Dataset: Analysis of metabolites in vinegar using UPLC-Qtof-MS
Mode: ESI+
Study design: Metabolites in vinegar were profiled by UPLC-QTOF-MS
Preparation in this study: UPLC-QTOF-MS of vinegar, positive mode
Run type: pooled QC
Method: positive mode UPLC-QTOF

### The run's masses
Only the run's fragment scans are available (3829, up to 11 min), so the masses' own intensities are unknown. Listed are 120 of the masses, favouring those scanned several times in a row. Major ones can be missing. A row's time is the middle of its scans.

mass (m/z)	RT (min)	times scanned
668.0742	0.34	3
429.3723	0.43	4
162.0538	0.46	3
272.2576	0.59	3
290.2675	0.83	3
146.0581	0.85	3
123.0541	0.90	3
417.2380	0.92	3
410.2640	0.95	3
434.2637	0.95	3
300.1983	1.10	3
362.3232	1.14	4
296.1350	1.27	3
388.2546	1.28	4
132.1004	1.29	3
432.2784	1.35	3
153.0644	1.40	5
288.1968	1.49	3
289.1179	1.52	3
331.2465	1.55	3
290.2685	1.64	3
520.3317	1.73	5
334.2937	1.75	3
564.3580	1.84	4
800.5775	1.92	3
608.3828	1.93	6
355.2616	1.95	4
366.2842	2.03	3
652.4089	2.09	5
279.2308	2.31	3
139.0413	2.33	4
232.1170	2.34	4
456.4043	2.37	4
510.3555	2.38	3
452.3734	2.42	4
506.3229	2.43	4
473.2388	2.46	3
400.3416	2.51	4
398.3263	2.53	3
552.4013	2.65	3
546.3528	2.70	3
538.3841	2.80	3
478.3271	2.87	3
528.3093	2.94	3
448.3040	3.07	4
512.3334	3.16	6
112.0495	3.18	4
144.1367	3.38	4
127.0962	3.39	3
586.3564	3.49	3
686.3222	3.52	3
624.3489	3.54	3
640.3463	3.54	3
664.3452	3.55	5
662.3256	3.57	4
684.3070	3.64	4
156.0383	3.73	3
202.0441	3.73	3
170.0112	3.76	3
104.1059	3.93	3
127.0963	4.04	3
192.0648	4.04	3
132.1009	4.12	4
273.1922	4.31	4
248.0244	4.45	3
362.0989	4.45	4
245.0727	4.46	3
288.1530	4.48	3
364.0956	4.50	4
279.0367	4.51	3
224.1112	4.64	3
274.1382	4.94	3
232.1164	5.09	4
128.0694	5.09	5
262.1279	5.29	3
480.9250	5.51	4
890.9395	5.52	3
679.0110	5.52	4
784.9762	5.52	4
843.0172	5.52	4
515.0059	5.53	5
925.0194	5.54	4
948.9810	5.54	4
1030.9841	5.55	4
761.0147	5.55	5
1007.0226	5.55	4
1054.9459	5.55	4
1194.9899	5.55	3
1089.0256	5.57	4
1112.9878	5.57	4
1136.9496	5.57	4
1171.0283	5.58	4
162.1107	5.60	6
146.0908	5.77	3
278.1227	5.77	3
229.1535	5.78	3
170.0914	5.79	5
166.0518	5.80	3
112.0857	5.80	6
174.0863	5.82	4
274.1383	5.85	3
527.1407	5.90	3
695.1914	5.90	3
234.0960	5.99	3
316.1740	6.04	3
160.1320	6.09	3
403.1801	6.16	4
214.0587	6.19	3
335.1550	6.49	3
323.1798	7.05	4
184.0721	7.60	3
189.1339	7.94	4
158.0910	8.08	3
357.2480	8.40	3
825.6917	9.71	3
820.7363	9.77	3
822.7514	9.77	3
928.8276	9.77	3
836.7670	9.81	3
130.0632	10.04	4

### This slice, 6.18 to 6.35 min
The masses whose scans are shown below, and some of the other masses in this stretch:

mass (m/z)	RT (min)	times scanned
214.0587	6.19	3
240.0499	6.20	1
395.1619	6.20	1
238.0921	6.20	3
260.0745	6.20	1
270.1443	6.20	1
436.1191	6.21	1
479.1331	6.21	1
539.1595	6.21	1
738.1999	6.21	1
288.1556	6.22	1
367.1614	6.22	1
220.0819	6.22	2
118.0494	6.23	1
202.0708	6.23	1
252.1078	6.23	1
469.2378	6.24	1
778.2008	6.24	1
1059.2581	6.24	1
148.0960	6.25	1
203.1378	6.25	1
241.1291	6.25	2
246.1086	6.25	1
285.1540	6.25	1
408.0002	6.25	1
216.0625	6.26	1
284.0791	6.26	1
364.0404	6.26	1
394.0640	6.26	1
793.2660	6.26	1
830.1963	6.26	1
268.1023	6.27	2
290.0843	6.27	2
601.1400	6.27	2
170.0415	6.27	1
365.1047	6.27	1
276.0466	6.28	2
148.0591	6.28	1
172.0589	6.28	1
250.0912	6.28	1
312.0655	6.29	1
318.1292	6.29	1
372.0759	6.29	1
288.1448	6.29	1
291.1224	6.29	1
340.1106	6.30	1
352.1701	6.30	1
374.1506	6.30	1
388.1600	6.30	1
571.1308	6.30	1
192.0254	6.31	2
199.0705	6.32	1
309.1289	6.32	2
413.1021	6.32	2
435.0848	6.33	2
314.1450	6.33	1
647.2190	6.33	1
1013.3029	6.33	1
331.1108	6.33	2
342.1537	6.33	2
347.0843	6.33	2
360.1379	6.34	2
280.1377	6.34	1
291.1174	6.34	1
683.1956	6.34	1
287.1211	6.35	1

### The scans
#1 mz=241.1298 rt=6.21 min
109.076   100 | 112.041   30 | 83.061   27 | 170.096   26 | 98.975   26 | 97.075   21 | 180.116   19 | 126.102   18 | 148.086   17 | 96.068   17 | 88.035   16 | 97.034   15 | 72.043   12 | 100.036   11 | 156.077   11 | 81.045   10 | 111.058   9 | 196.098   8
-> [M+H]+ of C10H16N4O3; best candidate, uncertain: Anserine, Cn1cncc1CC(NC(=O)CCN)C(=O)O. Likely class: Carboxylic acids and derivatives.
Annotated peaks: 81.045 C4H5N2+ | 83.061 C4H7N2+ | 97.075 C5H9N2+ | 109.076 C6H9N2+ | 126.102 C6H12N3+ | 148.086 C8H10N3+ (C2H7NO3 lost)
Ranked candidates for C10H16N4O3 [M+H]+: Anserine, Cn1cncc1CC(NC(=O)CCN)C(=O)O: 56% | Balenine, Cn1cnc(CC(NC(=O)CCN)C(=O)O)c1: 11% | CC(N)C(=O)NC(Cc1cncn1C)C(=O)O: 6% | something else: 27%

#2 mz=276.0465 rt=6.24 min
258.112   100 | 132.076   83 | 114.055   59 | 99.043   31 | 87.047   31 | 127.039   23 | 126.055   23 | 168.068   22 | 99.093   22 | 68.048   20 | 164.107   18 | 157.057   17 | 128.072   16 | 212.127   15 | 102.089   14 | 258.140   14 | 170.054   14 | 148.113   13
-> Tentative composition C8H15KNO7+. Another ion of the same compound would help confirm this.

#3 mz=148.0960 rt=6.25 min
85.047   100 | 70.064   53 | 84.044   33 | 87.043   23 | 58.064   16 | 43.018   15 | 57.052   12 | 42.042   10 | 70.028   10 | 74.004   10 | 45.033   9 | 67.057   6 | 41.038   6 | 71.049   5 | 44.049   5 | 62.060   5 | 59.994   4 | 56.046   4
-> Ion formula C6H14NO3+; adduct and structure open.
Annotated peaks: 41.038 C3H5+ | 43.018 C2H3O+ | 44.049 C2H6N+ | 45.033 C2H5O+ | 58.064 C3H8N+ (C3H6O3 lost) | 62.060 C2H8NO+ (C4H6O2 lost) | 70.028 C3H4NO+ | 70.064 C4H8N+ (C2H6O3 lost) | 71.049 C4H7O+ (C2H7NO2 lost) | 84.044 C4H6NO+ | 87.043 C4H7O2+ (C2H7NO lost)

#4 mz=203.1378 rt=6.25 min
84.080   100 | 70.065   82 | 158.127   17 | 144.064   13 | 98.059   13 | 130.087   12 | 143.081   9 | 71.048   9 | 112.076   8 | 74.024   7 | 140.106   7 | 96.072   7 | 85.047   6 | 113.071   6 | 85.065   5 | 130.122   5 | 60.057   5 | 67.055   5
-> Ion formula C9H19N2O3+; adduct and structure open. Likely class: Carboxylic acids and derivatives.
Annotated peaks: 67.055 C5H7+ | 70.065 C4H8N+ | 71.048 C4H7O+ | 74.024 C2H4NO2+ | 84.080 C5H10N+ | 85.065 C5H9O+ | 98.059 C5H8NO+ | 112.076 C6H10NO+ (C3H9NO2 lost) | 113.071 C5H9N2O+ (C4H10O2 lost) | 130.087 C6H12NO2+ (C3H7NO lost) | 130.122 C7H16NO+ (C2H3NO2 lost) | 140.106 C8H14NO+ (CH5NO2 lost) | 143.081 C6H11N2O2+ (C3H8O lost) | 144.064 C6H10NO3+ (C3H9N lost)

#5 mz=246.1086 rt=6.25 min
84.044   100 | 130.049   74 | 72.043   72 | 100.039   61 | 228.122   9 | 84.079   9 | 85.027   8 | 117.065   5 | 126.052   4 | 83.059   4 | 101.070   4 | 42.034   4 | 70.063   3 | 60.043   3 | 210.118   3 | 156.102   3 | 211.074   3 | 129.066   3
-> C9H16N3O5+; most likely C9H15N3O5 as [M+H]+. No structure assigned. Likely class: Carboxylic acids and derivatives.
Annotated peaks: 72.043 C3H6NO+ | 84.044 C4H6NO+ | 84.079 C5H10N+ | 100.039 C4H6NO2+ | 117.065 C4H9N2O2+ | 130.049 C5H8NO3+

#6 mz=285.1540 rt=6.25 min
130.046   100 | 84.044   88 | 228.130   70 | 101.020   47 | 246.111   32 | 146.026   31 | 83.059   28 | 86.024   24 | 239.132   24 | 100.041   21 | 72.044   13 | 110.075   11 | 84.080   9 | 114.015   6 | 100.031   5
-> Low-mass fragments fit 86.024 C3H4NO2+, 84.080 C5H10N+, 72.044 C3H6NO+.

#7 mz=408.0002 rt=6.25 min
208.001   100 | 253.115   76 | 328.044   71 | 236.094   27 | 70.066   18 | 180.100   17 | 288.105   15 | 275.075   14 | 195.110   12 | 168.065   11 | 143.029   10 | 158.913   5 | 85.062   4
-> Losses from the precursor: SO3 to 328.044. Low-mass fragments fit 70.066 C4H8N+.

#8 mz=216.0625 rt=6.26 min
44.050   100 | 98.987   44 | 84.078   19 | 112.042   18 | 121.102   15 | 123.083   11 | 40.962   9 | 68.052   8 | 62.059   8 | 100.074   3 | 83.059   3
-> Tentative formulas, best first: C5H15NO6P+, score 0.10. Low-mass fragments fit 62.059 C2H8NO+, 44.050 C2H6N+.

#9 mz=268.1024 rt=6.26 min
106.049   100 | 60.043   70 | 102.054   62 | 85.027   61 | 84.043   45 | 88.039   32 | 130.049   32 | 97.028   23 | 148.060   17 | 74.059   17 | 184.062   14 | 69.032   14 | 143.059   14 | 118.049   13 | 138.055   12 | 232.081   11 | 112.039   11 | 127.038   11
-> [M+H]+ of C9H17NO8; best candidate, uncertain: O=C(O)C(CO)NC1OC(CO)C(O)C(O)C1O.
Annotated peaks: 60.043 C2H6NO+ | 69.032 C4H5O+ | 74.059 C3H8NO+ | 84.043 C4H6NO+ | 85.027 C4H5O2+ | 88.039 C3H6NO2+ | 97.028 C5H5O2+ | 102.054 C4H8NO2+ | 106.049 C3H8NO3+ | 112.039 C5H6NO2+ | 118.049 C4H8NO3+ | 127.038 C6H7O3+ | 130.049 C5H8NO3+ | 138.055 C7H8NO2+ | 148.060 C5H10NO4+ | 232.081 C9H14NO6+ (2 H2O lost)
Ranked candidates for C9H17NO8 [M+H]+: O=C(O)C(CO)NC1OC(CO)C(O)C(O)C1O: 59% | O-(alpha-mannosyl)-serine, NC(COC1OC(CO)C(O)C(O)C1O)C(=O)O: 6% | N-(1-Deoxy-1-fructosyl)serine, O=C(O)C(CO)NCC1(O)OC(CO)C(O)C1O: 3% | something else: 32%

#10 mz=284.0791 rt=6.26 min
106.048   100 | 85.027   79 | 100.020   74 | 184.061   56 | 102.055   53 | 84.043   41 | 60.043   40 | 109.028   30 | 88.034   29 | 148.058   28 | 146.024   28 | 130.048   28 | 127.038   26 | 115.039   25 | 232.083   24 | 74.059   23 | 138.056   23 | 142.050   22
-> Tentative formulas, best first: C9H18NO7S+, score 0.15. Low-mass fragments fit 106.048 C3H8NO3+, 102.055 C4H8NO2+, 74.059 C3H8NO+, 60.043 C2H6NO+.

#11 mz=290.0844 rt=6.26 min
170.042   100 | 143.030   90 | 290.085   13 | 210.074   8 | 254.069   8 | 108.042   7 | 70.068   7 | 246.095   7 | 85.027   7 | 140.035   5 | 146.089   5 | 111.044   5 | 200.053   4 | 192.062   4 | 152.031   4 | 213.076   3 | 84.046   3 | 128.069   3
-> Comes out with scan 9, and together they fit one molecule, C9H17NO8, as [M+H]+ there and [M+Na]+ here. The ion is then C9H17NNaO8+.
Annotated peaks: 108.042 C4H7NNaO+ | 111.044 C6H7O2+ | 140.035 C6H6NO3+ | 143.030 C4H8NaO4+ | 170.042 C5H9NNaO4+ | 210.074 C8H13NNaO4+ (CH4O4 lost) | 246.095 C8H17NNaO6+ (CO2 lost) | 290.085 C9H17NNaO8+ precursor
Ranked candidates for C9H17NO8 [M+Na]+: Neuraminic acid, NC1C(O)CC(O)(C(=O)O)OC1C(O)C(O)CO: 10% | O=CC(NC(CO)C(=O)O)C(O)C(O)C(O)CO (in silico): 4% | something else: 86%

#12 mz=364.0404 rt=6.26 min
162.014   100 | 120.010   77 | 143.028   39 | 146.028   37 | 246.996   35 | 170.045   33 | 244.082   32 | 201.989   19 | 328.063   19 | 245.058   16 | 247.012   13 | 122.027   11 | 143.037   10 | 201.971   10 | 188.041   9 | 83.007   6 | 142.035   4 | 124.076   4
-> Losses from the precursor: HCl to 328.063, C6H10O5 to 201.989.

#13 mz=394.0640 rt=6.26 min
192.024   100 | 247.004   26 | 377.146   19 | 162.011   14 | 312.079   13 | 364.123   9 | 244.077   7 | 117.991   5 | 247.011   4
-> Tentative formulas, best first: C18H17ClNO7+, score 0.08.

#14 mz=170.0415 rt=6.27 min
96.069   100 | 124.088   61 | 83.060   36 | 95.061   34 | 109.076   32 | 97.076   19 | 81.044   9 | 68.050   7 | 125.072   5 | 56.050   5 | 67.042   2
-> Ion formula C5H9NNaO4+; adduct and structure open. Another ion of the same compound would help confirm this. Some main peaks are unassigned, so the spectrum may be mixed.

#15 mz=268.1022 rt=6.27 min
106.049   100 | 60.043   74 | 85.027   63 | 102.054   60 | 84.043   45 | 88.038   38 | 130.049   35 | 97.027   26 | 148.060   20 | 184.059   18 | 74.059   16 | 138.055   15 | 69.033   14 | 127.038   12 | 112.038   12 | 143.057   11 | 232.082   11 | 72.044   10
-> [M+H]+ of C9H17NO8; best candidate, uncertain: O=C(O)C(CO)NC1OC(CO)C(O)C(O)C1O.
Annotated peaks: 60.043 C2H6NO+ | 69.033 C4H5O+ | 72.044 C3H6NO+ | 74.059 C3H8NO+ | 84.043 C4H6NO+ | 85.027 C4H5O2+ | 88.038 C3H6NO2+ | 97.027 C5H5O2+ | 102.054 C4H8NO2+ | 106.049 C3H8NO3+ | 112.038 C5H6NO2+ | 127.038 C6H7O3+ | 130.049 C5H8NO3+ | 138.055 C7H8NO2+ | 148.060 C5H10NO4+ | 184.059 C8H10NO4+ | 232.082 C9H14NO6+ (2 H2O lost)
Ranked candidates for C9H17NO8 [M+H]+: O=C(O)C(CO)NC1OC(CO)C(O)C(O)C1O: 59% | O-(alpha-mannosyl)-serine, NC(COC1OC(CO)C(O)C(O)C1O)C(=O)O: 6% | N-(1-Deoxy-1-fructosyl)serine, O=C(O)C(CO)NCC1(O)OC(CO)C(O)C1O: 3% | something else: 32%

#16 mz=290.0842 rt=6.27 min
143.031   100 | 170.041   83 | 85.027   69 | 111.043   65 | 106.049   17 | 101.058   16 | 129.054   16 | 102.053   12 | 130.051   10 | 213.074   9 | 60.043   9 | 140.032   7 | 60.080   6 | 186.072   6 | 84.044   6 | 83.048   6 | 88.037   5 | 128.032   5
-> Appears at about the same time as scan 9, and together they fit one molecule, C9H17NO8, as [M+H]+ there and [M+Na]+ here. That would make the ion C9H17NNaO8+.
Annotated peaks: 60.043 C2H6NO+ | 60.080 C3H10N+ | 84.044 C4H6NO+ | 88.037 C3H6NO2+ | 101.058 C5H9O2+ | 102.053 C4H8NO2+ | 106.049 C3H8NO3+ | 128.032 C3H7NNaO3+ | 129.054 C6H9O3+ | 130.051 C5H8NO3+ | 140.032 C4H7NNaO3+ | 143.031 C4H8NaO4+ | 170.041 C5H9NNaO4+ | 186.072 C6H13NNaO4+ | 213.074 C8H14NaO5+ (CH3NO3 lost)

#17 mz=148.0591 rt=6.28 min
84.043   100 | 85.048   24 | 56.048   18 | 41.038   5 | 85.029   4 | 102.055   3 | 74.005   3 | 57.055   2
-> Neutral formula C5H9NO4 ([M+H]+); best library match glutamic acid, SMILES NC(CCC(=O)O)C(=O)O. Compound class: Carboxylic acids and derivatives.
Annotated peaks: 41.038 C3H5+ | 56.048 C3H6N+ (C2H4O4 lost) | 84.043 C4H6NO+ (CH2O2 + H2O lost) | 85.029 C4H5O2+ (CH5NO2 lost) | 102.055 C4H8NO2+ (CH2O2 lost)

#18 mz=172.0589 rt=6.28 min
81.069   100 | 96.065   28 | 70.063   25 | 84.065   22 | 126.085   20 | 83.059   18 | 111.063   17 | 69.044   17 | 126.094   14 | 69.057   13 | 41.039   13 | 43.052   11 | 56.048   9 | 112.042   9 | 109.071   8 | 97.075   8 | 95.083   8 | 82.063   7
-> Ion formula C7H10NO4+; adduct and structure open. Another ion of the same compound would help confirm this.
Annotated peaks: 41.039 C3H5+ | 56.048 C3H6N+ | 70.063 C4H8N+ | 81.069 C6H9+ (CHNO4 lost) | 82.063 C5H8N+ (C2H2O4 lost)

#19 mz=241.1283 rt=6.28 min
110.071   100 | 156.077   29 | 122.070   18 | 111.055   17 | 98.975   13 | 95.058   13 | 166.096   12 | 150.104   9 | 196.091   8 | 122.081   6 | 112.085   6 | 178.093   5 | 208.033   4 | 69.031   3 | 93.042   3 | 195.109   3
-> Tentatively Homocarnosine, NCCCC(=O)NC(Cc1cnc[nH]1)C(=O)O or a related isomer (C10H16N4O3, [M+H]+). Likely class: Carboxylic acids and derivatives.
Annotated peaks: 95.058 C5H7N2+ | 110.071 C5H8N3+ | 111.055 C5H7N2O+ | 112.085 C5H10N3+ | 122.070 C6H8N3+ | 122.081 C4H12NO3+ | 156.077 C6H10N3O2+ (C4H7NO lost) | 166.096 C8H12N3O+ (C2H5NO2 lost)
Ranked candidates for C10H16N4O3 [M+H]+: Homocarnosine, NCCCC(=O)NC(Cc1cnc[nH]1)C(=O)O: 33% | something else: 67%

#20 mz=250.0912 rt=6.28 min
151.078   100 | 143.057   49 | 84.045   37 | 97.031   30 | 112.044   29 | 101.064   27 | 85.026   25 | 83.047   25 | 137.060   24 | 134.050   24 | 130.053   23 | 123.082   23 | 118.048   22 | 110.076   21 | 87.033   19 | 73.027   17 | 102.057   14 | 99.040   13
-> Ion formula C9H16NO7+; adduct and structure open. Another ion of the same compound would help confirm this. Some main peaks are unassigned, so the spectrum may be mixed.

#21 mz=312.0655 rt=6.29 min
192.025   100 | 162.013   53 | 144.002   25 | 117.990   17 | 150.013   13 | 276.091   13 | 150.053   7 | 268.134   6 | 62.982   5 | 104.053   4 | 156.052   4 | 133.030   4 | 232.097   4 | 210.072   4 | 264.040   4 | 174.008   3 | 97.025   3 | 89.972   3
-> Comes out with scan 9, and the two masses fit one molecule, C9H17NO8, as [M+H]+ there and [M+2Na-H]+ here. From this scan alone: Losses from the precursor: HCl to 276.091, C6H10O5 to 150.013.

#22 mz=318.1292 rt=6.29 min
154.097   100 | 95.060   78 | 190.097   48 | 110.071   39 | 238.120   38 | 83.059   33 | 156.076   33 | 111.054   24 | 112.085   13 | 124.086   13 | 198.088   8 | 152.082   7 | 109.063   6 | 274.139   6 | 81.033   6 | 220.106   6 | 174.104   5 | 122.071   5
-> C12H20N3O7+; most likely C12H19N3O7 as [M+H]+. No structure assigned. Likely class: Carboxylic acids and derivatives.
Annotated peaks: 81.033 C5H5O+ | 83.059 C4H7N2+ | 95.060 C5H7N2+ | 110.071 C5H8N3+ | 111.054 C5H7N2O+ | 112.085 C5H10N3+ | 122.071 C6H8N3+ | 124.086 C6H10N3+ | 152.082 C7H10N3O+ | 154.097 C7H12N3O+ | 156.076 C6H10N3O2+ | 190.097 C10H12N3O+ | 220.106 C11H14N3O2+ | 238.120 C11H16N3O3+ (CH4O4 lost) | 274.139 C11H20N3O5+ (CO2 lost)
Ranked candidates for C12H19N3O7 [M+H]+: O=CC(NC(Cc1cnc[nH]1)C(=O)O)C(O)C(O)C(O)CO (in silico): 14% | O=C(O)C(Cc1cnc[nH]1)NC1OC(CO)C(O)C(O)C1O: 4% | something else: 82%

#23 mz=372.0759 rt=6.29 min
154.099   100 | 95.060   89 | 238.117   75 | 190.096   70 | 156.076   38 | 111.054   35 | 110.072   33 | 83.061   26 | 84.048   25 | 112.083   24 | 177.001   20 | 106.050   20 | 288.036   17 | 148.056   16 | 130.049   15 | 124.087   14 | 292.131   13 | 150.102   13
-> Low-mass fragments fit 83.061 C4H7N2+.

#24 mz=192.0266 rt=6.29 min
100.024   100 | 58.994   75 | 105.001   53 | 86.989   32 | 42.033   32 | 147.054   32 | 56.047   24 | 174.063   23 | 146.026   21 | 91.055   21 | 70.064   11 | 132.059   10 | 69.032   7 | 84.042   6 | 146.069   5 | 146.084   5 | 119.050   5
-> Low-mass fragments fit 42.033 C2H4N+.

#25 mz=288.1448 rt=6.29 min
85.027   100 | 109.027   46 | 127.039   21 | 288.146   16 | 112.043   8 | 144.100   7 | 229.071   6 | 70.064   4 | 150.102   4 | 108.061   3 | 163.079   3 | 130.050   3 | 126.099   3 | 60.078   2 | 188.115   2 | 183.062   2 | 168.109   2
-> Ion formula C13H22NO6+; adduct and structure open. Likely class: Fatty Acyls.
Annotated peaks: 85.027 C4H5O2+ | 109.027 C6H5O2+ | 127.039 C6H7O3+ | 144.100 C7H14NO2+ | 229.071 C10H13O6+ (C3H9N lost) | 288.146 C13H22NO6+ precursor

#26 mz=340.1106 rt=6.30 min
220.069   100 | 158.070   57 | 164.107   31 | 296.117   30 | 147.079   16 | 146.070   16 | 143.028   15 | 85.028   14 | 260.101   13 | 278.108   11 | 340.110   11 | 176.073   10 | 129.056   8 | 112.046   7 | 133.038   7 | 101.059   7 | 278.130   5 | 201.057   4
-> Comes out with scan 22, and the two masses fit one molecule, C12H19N3O7, as [M+H]+ there and [M+Na]+ here. So this ion is probably C12H19N3NaO7+.
Annotated peaks: 85.028 C4H5O2+ | 101.059 C5H9O2+ | 164.107 C10H14NO+ | 260.101 C11H15N3NaO3+ (CH4O4 lost) | 278.108 C11H17N3NaO4+ (CH2O3 lost) | 296.117 C11H19N3NaO5+ (CO2 lost) | 340.110 C12H19N3NaO7+ precursor
Ranked candidates for C12H19N3O7 [M+Na]+: O=CC(NC(Cc1cnc[nH]1)C(=O)O)C(O)C(O)C(O)CO (in silico): 18% | O=C(O)C(Cc1cnc[nH]1)NC1OC(CO)C(O)C(O)C1O: 4% | something else: 78%

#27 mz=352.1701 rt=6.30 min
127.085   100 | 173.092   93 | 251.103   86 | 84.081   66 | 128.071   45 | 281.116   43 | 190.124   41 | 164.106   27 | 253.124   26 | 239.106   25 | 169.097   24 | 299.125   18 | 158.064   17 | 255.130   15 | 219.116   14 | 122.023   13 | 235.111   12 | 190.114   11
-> Tentative formulas, best first: C14H30N3O3S2+, score 0.09. Low-mass fragments fit 84.081 C5H10N+.

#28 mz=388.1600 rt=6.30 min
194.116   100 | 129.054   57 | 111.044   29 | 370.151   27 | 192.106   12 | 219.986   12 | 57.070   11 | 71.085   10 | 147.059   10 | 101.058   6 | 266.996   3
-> Tentative formulas, best first: C14H30NO9S+, score 0.22. Losses from the precursor: H2O to 370.151. Low-mass fragments fit 71.085 C5H11+, 57.070 C4H9+.

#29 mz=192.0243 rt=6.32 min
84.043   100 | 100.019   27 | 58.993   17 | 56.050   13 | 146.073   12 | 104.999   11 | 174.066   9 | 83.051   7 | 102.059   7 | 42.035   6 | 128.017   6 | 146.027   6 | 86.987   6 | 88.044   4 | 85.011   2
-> No confident match or formula.

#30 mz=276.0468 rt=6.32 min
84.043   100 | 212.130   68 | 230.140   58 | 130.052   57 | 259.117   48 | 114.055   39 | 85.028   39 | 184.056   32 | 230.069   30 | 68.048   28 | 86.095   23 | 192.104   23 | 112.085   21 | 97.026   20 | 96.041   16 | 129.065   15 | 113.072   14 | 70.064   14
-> Tentative composition C8H15KNO7+. Another ion of the same compound would help confirm this. Some main peaks are unassigned, so the spectrum may be mixed.

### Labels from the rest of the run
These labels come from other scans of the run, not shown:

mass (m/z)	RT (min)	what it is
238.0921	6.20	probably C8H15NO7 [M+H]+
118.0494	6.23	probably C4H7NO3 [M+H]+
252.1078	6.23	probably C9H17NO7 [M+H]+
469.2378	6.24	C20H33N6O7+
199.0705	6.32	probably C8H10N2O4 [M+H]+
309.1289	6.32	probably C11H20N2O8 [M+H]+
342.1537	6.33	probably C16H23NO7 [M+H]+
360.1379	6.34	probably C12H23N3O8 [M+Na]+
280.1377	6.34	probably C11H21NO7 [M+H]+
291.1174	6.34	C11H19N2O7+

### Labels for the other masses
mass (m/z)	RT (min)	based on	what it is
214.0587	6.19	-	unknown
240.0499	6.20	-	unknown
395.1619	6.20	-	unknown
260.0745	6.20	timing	probably [M+Na]+ of the molecule that gives 238.0921 (C8H15NO7)
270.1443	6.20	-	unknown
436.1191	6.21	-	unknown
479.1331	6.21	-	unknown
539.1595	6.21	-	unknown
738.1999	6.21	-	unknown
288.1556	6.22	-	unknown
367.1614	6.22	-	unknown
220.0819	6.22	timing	probably [M+H-H2O]+ of the molecule that gives 238.0921 (C8H15NO7)
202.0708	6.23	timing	probably [M+H-2H2O]+ of the molecule that gives 238.0921 (C8H15NO7)
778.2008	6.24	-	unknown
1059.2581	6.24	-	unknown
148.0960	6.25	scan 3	C6H14NO3+
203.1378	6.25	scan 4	C9H19N2O3+
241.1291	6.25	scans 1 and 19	tentatively Anserine, C10H16N4O3 [M+H]+
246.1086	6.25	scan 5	probably C9H15N3O5 [M+H]+
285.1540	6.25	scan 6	unknown
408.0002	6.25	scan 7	unknown
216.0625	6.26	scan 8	unknown
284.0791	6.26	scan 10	unknown
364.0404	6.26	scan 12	unknown
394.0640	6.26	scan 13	unknown
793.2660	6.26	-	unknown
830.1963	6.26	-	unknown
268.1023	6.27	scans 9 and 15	tentatively O=C(O)C(CO)NC1OC(CO)C(O)C(O)C1O, C9H17NO8 [M+H]+
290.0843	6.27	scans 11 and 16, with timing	probably [M+Na]+ of the molecule that gives 268.1023 (tentatively O=C(O)C(CO)NC1OC(CO)C(O)C(O)C1O)
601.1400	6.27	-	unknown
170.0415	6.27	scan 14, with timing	probably [M+Na]+ of the molecule that gives 148.0591 (putatively glutamic acid)
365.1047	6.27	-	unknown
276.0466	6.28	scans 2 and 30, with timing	probably [M+K]+ of the molecule that gives 238.0921 (C8H15NO7)
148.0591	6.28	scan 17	putatively glutamic acid, C5H9NO4 [M+H]+
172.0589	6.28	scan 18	probably C7H10NO4+
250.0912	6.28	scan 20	probably C9H16NO7+ (the spectrum may be mixed)
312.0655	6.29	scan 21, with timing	probably [M+2Na-H]+ of the molecule that gives 268.1023 (tentatively O=C(O)C(CO)NC1OC(CO)C(O)C(O)C1O)
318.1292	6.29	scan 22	probably C12H19N3O7 [M+H]+
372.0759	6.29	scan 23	unknown
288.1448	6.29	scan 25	C13H22NO6+
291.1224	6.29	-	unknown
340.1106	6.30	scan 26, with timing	probably [M+Na]+ of the molecule that gives 318.1292 (C12H19N3O7)
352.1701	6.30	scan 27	unknown
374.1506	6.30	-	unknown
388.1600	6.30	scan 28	unknown
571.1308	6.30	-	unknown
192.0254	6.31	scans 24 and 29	unknown
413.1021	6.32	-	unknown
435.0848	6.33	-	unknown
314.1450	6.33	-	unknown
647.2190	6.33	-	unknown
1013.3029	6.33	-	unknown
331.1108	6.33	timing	probably [M+Na]+ of the molecule that gives 309.1289 (C11H20N2O8)
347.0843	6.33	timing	probably [M+K]+ of the molecule that gives 309.1289 (C11H20N2O8)
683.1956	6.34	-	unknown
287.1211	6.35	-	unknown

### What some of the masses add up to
- At 6.20 min, 5 masses probably come from one molecule, C8H15NO7: 238.0921 [M+H]+, 260.0745 [M+Na]+, 276.0466 [M+K]+, 220.0819 [M+H-H2O]+ and 202.0708 [M+H-2H2O]+.
- At 6.27 min, 3 masses probably come from one molecule, tentatively O=C(O)C(CO)NC1OC(CO)C(O)C(O)C1O (C9H17NO8): 268.1023 [M+H]+, 290.0843 [M+Na]+ and 312.0655 [M+2Na-H]+.
- At 6.28 min, 2 masses probably come from one molecule, putatively glutamic acid (C5H9NO4): 148.0591 [M+H]+ and 170.0415 [M+Na]+.
- At 6.29 min, 2 masses probably come from one molecule, C12H19N3O7: 318.1292 [M+H]+ and 340.1106 [M+Na]+.
- At 6.32 min, 3 masses probably come from one molecule, C11H20N2O8: 309.1289 [M+H]+, 331.1108 [M+Na]+ and 347.0843 [M+K]+.